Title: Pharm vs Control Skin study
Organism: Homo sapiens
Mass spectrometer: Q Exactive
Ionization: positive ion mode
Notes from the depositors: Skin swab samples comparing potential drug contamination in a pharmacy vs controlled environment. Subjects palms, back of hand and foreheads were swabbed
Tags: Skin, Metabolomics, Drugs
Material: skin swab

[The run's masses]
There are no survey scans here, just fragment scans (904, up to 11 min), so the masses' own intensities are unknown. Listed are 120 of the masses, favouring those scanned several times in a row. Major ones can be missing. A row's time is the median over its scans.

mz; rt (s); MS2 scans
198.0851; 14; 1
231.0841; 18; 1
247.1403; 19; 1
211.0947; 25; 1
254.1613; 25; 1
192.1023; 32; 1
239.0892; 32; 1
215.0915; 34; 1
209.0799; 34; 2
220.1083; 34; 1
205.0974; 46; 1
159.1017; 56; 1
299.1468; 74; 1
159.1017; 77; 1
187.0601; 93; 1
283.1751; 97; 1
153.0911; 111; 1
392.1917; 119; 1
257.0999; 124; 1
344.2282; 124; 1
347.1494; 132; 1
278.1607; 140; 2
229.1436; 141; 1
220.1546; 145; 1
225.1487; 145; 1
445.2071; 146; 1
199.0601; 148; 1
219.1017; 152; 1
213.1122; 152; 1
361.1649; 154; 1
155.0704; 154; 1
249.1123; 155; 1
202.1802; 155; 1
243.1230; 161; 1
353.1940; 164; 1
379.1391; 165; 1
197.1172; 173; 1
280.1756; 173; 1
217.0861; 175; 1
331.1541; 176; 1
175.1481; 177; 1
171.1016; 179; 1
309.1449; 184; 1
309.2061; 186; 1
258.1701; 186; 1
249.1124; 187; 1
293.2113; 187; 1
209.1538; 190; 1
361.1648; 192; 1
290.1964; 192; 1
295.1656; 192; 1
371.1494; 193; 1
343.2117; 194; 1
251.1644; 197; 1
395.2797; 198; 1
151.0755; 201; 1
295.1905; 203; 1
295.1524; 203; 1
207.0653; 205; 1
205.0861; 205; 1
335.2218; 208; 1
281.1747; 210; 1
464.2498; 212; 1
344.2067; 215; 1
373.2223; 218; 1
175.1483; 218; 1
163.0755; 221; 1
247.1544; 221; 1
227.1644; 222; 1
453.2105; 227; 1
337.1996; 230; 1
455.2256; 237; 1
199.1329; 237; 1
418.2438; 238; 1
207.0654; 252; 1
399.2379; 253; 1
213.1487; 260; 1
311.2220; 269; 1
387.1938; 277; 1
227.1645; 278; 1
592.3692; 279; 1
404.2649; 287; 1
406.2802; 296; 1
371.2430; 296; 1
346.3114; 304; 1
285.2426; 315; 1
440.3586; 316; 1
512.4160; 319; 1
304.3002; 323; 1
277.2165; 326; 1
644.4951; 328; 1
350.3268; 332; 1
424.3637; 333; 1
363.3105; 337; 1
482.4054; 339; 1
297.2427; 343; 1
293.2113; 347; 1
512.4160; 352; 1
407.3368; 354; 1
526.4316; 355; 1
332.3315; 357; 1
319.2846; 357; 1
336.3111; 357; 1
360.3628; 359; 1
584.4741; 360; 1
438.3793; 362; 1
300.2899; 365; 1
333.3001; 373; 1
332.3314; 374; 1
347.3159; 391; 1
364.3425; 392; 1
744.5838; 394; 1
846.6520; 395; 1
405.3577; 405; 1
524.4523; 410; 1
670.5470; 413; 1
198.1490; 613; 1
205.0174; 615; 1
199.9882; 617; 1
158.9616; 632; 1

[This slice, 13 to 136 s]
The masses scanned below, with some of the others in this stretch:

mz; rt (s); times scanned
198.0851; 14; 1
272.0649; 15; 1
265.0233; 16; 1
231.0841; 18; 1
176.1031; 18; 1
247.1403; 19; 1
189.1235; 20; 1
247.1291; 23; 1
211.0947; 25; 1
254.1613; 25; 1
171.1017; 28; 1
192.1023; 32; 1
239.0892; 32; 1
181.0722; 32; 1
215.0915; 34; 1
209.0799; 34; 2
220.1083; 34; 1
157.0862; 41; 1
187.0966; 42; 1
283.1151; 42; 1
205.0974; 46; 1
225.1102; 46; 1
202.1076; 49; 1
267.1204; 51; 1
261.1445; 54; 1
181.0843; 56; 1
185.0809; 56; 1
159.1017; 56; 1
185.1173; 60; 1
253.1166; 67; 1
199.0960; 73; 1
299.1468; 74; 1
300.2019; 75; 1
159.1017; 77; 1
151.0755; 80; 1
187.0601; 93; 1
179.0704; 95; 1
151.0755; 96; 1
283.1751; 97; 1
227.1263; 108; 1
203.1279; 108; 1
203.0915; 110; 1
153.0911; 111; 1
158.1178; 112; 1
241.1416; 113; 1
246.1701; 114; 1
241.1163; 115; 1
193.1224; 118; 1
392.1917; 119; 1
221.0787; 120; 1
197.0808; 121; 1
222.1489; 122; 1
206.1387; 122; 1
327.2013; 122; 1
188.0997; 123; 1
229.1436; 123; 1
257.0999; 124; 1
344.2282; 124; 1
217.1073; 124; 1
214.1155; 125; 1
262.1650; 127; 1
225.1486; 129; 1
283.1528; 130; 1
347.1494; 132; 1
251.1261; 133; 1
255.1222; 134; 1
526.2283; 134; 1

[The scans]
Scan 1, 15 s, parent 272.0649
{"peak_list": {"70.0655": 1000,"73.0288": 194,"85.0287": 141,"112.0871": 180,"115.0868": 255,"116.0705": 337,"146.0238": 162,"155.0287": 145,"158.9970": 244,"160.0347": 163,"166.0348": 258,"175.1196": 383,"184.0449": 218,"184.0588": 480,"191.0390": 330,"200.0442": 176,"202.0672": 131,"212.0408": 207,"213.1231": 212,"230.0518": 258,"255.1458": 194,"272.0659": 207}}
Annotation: Small ions: 116.0705 C5H10NO2+, 115.0868 C5H11N2O+, 112.0871 C5H10N3+, 73.0288 C3H5O2+, 70.0655 C4H8N+.

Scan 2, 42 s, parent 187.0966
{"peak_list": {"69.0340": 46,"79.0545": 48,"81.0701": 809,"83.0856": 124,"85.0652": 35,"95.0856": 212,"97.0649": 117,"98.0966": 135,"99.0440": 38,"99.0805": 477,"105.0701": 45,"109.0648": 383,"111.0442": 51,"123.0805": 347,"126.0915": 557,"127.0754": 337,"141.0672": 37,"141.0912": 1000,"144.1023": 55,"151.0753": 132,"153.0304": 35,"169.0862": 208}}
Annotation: C9H15O4+; most likely C9H14O4 as [M+H]+. No structure assigned.

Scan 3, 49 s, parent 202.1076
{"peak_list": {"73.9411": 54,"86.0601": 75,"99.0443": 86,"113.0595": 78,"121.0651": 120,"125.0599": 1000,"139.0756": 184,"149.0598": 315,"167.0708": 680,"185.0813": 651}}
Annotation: Composition C9H16NO4+; not identified further.

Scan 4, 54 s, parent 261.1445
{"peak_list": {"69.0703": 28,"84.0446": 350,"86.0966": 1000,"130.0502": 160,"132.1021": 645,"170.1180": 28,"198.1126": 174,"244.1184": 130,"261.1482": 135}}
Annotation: [M+H]+, C11H20N2O5, CC(C)CC(NC(=O)CCC(N)C(=O)O)C(=O)O, gamma-Glutamylleucine [level 2] Stereochemistry is not determined. Belongs to Carboxylic acids and derivatives.

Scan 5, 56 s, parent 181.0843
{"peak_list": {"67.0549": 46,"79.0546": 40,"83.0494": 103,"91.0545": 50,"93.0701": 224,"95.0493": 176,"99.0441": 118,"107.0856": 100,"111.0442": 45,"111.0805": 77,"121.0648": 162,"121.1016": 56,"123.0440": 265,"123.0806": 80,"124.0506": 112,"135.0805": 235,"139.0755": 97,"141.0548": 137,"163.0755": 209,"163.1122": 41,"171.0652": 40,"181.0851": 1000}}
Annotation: Composition C10H13O3+; not identified further.

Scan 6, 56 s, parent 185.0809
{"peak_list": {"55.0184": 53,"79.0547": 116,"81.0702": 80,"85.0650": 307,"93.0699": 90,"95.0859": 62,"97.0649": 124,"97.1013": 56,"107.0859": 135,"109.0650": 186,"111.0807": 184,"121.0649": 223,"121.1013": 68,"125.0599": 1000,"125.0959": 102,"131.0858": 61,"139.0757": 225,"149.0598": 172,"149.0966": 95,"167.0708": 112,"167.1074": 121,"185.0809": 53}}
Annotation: C9H13O4+; most likely C9H12O4 as [M+H]+. No structure assigned.

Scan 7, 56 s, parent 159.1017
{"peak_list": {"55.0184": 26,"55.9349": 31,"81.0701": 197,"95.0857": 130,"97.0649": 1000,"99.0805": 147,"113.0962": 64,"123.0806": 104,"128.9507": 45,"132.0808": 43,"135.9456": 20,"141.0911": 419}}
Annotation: C8H15O3+; most likely C8H14O3 as [M+H]+. No structure assigned.

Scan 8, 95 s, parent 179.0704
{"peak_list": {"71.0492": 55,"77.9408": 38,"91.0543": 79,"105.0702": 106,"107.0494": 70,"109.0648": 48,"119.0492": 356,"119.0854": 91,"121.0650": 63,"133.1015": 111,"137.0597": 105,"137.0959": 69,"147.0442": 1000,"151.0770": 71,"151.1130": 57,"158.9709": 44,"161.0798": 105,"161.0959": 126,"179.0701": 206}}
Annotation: Mass differences fit CH4O to 147.0442, C2H2O to 137.0597, C2H4O2 to 119.0492, C2H2O3 to 105.0702. Tentatively Methyl 4-hydroxycinnamate, COC(=O)C=Cc1ccc(O)cc1 or a related isomer (C10H10O3, [M+H]+).
Structure candidates for C10H10O3 [M+H]+, most likely first: Methyl 4-hydroxycinnamate, COC(=O)C=Cc1ccc(O)cc1: 0.39; Coniferyl aldehyde, COc1cc(C=CC=O)ccc1O: 0.07; other: 0.54

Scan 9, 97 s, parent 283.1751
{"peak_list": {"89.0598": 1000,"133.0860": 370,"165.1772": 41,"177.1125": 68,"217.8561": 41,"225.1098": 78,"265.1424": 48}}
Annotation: [M+H]+ of C12H26O7, probably Hexaethylene glycol, OCCOCCOCCOCCOCCOCCO. Likely class: Organooxygen compounds.
Structure candidates for C12H26O7 [M+H]+, most likely first: Hexaethylene glycol, OCCOCCOCCOCCOCCOCCO: 0.82; other: 0.18

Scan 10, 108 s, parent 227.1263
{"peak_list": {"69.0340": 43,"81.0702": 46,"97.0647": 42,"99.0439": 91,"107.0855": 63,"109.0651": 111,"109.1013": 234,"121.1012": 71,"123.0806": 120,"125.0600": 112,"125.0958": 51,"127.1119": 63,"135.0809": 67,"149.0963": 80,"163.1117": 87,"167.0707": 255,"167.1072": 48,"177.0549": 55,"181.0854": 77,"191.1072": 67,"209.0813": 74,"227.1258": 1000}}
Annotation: Mass differences fit C2H6O to 181.0854. Small ions: 167.0707 C9H11O3+, 125.0600 C7H9O2+, 123.0806 C8H11O+, 109.1013 C8H13+, 109.0651 C7H9O+.

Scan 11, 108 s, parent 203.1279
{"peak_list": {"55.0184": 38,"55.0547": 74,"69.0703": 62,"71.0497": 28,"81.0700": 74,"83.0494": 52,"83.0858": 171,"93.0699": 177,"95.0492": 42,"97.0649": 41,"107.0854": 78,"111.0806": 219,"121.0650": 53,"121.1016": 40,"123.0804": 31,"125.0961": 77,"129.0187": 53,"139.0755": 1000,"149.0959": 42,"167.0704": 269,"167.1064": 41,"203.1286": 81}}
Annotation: Tentatively Sebacic acid, O=C(O)CCCCCCCCC(=O)O or a related isomer (C10H18O4, [M+H]+).
Structure candidates for C10H18O4 [M+H]+, most likely first: Sebacic acid, O=C(O)CCCCCCCCC(=O)O: 0.44; other: 0.56

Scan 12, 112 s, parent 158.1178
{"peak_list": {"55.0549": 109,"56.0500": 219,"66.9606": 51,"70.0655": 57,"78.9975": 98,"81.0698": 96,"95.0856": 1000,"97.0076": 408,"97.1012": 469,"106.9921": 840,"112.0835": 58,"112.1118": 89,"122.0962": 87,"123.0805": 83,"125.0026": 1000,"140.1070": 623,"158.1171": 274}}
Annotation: Mass differences fit H2O to 140.1070. Composition C8H16NO2+; not identified further.

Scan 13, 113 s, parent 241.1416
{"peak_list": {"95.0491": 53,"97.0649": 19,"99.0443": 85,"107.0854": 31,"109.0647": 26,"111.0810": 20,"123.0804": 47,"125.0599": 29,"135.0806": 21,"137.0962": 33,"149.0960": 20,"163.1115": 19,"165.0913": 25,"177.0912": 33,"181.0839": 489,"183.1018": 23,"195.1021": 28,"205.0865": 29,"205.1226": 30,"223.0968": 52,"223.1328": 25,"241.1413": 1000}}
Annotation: Best ion formula, uncertain: C11H22NaO4+. A better scan would help confirm this.

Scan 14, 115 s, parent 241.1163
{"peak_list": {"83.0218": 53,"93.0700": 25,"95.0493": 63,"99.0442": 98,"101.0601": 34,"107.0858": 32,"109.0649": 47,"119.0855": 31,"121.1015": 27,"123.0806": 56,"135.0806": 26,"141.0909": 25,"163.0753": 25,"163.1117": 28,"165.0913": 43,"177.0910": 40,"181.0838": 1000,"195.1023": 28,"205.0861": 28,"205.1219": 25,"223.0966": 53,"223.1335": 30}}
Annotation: Small ions: 99.0442 C5H7O2+.

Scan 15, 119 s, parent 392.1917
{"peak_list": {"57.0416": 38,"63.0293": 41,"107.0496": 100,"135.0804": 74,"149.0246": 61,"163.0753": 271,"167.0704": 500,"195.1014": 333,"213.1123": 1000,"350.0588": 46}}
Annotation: Tentatively Dihydrosyringin, COc1cc(CCCO)cc(OC)c1OC1OC(CO)C(O)C(O)C1O or a related isomer (C17H26O9, [M+NH4]+). Likely class: Organooxygen compounds.

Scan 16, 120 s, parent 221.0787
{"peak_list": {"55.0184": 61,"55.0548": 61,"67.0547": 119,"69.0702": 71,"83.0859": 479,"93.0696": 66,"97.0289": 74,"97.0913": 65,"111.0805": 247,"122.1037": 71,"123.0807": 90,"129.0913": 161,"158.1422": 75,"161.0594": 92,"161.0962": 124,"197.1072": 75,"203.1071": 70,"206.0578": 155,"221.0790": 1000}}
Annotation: C10H14NaO4+; most likely C10H14O4 as [M+Na]+. No structure assigned. Another ion of the same compound would help confirm this.

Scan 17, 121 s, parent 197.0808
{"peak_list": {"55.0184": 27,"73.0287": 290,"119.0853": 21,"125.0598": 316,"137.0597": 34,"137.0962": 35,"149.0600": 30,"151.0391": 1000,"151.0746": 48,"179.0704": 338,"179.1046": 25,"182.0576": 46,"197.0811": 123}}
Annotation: Mass differences fit H2O to 179.0704, C2H6O to 151.0391. [M+H]+ of C10H12O4; best candidate, uncertain: beta-Hydroxypropiovanillone, COc1cc(C(=O)CCO)ccc1O. Likely class: Organooxygen compounds.
Structure candidates for C10H12O4 [M+H]+, most likely first: beta-Hydroxypropiovanillone, COc1cc(C(=O)CCO)ccc1O: 0.57; 3-hydroxy-1-(3-hydroxy-4-methoxyphenyl)propan-1-one, COc1ccc(C(=O)CCO)cc1O: 0.03; other: 0.40

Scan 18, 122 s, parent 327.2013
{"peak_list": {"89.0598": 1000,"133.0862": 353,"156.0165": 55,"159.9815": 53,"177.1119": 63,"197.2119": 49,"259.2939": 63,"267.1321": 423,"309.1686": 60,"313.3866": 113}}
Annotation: [M+H]+ of C14H30O8; best candidate, uncertain: heptaethylene glycol, OCCOCCOCCOCCOCCOCCOCCO. Likely class: Organooxygen compounds. A better scan would help confirm this.
Structure candidates for C14H30O8 [M+H]+, most likely first: heptaethylene glycol, OCCOCCOCCOCCOCCOCCOCCO: 0.59; other: 0.41

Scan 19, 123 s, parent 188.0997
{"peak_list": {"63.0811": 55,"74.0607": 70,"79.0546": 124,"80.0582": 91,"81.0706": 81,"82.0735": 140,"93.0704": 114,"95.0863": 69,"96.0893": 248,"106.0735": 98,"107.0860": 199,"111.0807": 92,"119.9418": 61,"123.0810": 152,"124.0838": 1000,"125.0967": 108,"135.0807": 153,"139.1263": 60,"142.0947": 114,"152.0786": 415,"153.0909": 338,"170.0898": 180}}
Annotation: Mass differences fit H2O to 170.0898, 2 H2O to 152.0786, CH2O2 to 142.0947, CH2O2 + H2O to 124.0838. Composition C9H15O4+; not identified further. The selected precursor is its M+1 isotope peak.

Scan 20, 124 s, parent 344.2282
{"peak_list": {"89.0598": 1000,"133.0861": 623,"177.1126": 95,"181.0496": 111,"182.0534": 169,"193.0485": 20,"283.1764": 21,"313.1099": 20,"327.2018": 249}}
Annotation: Appears at about the same time as scan 18, and the two masses fit one molecule, C14H30O8, as [M+H]+ there and [M+NH4]+ here. Best structure, with high confidence: heptaethylene glycol, OCCOCCOCCOCCOCCOCCOCCO (C14H30O8, [M+NH4]+). Likely class: Organooxygen compounds.
Structure candidates for C14H30O8 [M+NH4]+, most likely first: heptaethylene glycol, OCCOCCOCCOCCOCCOCCOCCO: 0.94; other: 0.06

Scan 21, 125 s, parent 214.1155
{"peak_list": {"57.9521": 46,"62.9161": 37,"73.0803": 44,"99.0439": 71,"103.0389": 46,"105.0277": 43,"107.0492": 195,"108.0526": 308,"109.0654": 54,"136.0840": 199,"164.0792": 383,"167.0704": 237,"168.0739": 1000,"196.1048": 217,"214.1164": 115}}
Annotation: Mass differences fit H2O to 196.1048, C2H6O to 168.0739. Composition C11H17O4+; not identified further. The selected precursor is its M+1 isotope peak.

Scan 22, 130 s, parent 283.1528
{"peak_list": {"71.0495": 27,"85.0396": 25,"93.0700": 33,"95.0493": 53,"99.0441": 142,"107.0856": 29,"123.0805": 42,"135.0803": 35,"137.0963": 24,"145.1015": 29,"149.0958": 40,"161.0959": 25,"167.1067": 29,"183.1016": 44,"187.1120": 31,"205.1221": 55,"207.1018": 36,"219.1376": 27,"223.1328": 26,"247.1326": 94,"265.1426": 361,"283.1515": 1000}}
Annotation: Mass differences fit H2O to 265.1426, 2 H2O to 247.1326. Small ions: 149.0958 C10H13O+, 135.0803 C9H11O+, 123.0805 C8H11O+, 99.0441 C5H7O2+, 95.0493 C6H7O+.

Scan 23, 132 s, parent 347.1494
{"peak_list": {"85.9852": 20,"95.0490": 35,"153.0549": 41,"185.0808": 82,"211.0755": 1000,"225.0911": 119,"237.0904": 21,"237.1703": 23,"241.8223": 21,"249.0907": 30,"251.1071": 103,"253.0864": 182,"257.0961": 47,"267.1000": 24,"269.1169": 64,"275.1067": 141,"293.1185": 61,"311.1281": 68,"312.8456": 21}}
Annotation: Tentatively Oc1ccc2cc1-c1cc(ccc1O)CC(O)C(O)CC(O)C(O)C2 or a related isomer (C19H22O6, [M+H]+).
Structure candidates for C19H22O6 [M+H]+, most likely first: Oc1ccc2cc1-c1cc(ccc1O)CC(O)C(O)CC(O)C(O)C2: 0.35; Oc1ccc2cc1-c1cc(ccc1O)CC(O)C(O)C(O)CC(O)C2: 0.11; other: 0.54

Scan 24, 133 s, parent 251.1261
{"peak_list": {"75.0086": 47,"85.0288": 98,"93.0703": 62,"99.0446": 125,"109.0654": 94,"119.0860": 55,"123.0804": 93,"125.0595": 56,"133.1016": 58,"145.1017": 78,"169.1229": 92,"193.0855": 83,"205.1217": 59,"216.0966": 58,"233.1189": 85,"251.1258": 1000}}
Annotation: Mass differences fit CH2O2 to 205.1217. Best ion formula, uncertain: C12H20NaO4+. Another ion of the same compound would help confirm this.

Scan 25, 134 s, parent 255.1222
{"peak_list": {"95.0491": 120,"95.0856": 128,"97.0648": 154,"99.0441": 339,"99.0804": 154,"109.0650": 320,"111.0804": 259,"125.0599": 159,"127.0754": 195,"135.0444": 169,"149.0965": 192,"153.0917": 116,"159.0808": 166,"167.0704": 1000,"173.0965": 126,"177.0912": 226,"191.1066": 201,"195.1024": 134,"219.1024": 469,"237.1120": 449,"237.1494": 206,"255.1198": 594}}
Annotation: Mass differences fit H2O to 237.1120, CH2O2 + H2O to 191.1066, C6H10O4 to 109.0650. Small ions: 167.0704 C9H11O3+, 127.0754 C7H11O2+, 111.0804 C7H11O+, 109.0650 C7H9O+, 99.0441 C5H7O2+. Ranked ion formulas (unconfirmed): C13H19O5+ 0.90. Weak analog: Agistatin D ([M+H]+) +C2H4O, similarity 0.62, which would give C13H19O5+.

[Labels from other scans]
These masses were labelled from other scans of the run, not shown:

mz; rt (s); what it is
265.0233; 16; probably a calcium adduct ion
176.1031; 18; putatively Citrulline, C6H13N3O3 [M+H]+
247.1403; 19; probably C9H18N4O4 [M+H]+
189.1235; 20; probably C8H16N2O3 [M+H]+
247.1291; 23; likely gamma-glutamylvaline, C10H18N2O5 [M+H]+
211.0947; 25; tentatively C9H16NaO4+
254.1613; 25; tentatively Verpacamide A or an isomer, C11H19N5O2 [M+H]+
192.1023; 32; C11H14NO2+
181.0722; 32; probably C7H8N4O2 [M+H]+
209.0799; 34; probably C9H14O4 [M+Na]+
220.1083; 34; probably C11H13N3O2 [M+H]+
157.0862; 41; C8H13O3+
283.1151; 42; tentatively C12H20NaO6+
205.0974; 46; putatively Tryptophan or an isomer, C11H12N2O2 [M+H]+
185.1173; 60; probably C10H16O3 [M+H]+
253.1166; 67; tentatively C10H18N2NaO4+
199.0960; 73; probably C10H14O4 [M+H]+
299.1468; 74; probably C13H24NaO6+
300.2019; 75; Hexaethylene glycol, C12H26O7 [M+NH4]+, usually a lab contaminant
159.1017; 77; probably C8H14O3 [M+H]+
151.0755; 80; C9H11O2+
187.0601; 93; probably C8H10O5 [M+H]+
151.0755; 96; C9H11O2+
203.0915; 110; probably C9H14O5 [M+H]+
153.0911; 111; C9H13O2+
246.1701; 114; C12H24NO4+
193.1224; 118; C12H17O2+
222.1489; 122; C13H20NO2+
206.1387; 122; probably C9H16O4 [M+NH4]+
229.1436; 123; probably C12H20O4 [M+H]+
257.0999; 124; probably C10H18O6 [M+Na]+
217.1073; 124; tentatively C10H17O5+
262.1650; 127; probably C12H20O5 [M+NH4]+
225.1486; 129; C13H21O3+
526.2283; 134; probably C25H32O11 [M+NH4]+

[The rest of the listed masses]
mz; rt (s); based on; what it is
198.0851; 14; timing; probably [M+Na]+ of the molecule that gives 176.1031 (putatively Citrulline)
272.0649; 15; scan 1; unknown
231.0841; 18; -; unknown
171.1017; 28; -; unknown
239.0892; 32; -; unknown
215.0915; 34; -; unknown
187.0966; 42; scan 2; probably C9H14O4 [M+H]+
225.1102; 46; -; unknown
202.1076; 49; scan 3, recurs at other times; C9H16NO4+ (perhaps background, or a peak's tail)
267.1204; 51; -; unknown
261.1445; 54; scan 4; putatively gamma-Glutamylleucine or an isomer, C11H20N2O5 [M+H]+
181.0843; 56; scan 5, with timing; C10H13O3+, though it may just be [M+Na]+ of the molecule that gives 159.1017 (C8H14O3)
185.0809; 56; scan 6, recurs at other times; probably C9H12O4 [M+H]+ (perhaps background, or a peak's tail)
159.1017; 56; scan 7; probably C8H14O3 [M+H]+
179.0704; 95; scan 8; tentatively Methyl 4-hydroxycinnamate or an isomer, C10H10O3 [M+H]+
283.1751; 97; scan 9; likely Hexaethylene glycol, C12H26O7 [M+H]+, usually a lab contaminant
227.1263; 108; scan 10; unknown
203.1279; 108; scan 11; tentatively Sebacic acid or an isomer, C10H18O4 [M+H]+
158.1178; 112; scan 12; C8H16NO2+
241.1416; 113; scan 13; tentatively C11H22NaO4+
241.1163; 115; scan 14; unknown
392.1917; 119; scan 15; tentatively Dihydrosyringin or an isomer, C17H26O9 [M+NH4]+
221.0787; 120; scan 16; probably C10H14O4 [M+Na]+
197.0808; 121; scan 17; tentatively beta-Hydroxypropiovanillone, C10H12O4 [M+H]+
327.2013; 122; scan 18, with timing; probably [M+H]+ of the molecule that gives 344.2282 (heptaethylene glycol), usually a lab contaminant
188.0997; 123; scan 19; perhaps an isotope peak of C9H15O4+
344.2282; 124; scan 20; heptaethylene glycol, C14H30O8 [M+NH4]+, usually a lab contaminant
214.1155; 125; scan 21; perhaps an isotope peak of C11H17O4+
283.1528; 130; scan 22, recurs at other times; unknown (perhaps background, or a peak's tail)
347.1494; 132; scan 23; tentatively Oc1ccc2cc1-c1cc(ccc1O)CC(O)C(O)CC(O)C(O)C2 or an isomer, C19H22O6 [M+H]+
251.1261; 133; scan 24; tentatively C12H20NaO4+
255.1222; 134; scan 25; unknown

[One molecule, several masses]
- At 18 s, 2 masses probably come from one molecule, putatively Citrulline (C6H13N3O3): 176.1031 [M+H]+ and 198.0851 [M+Na]+.
- At 124 s, 2 masses probably come from one molecule, heptaethylene glycol (C14H30O8), usually a lab contaminant: 344.2282 [M+NH4]+ and 327.2013 [M+H]+.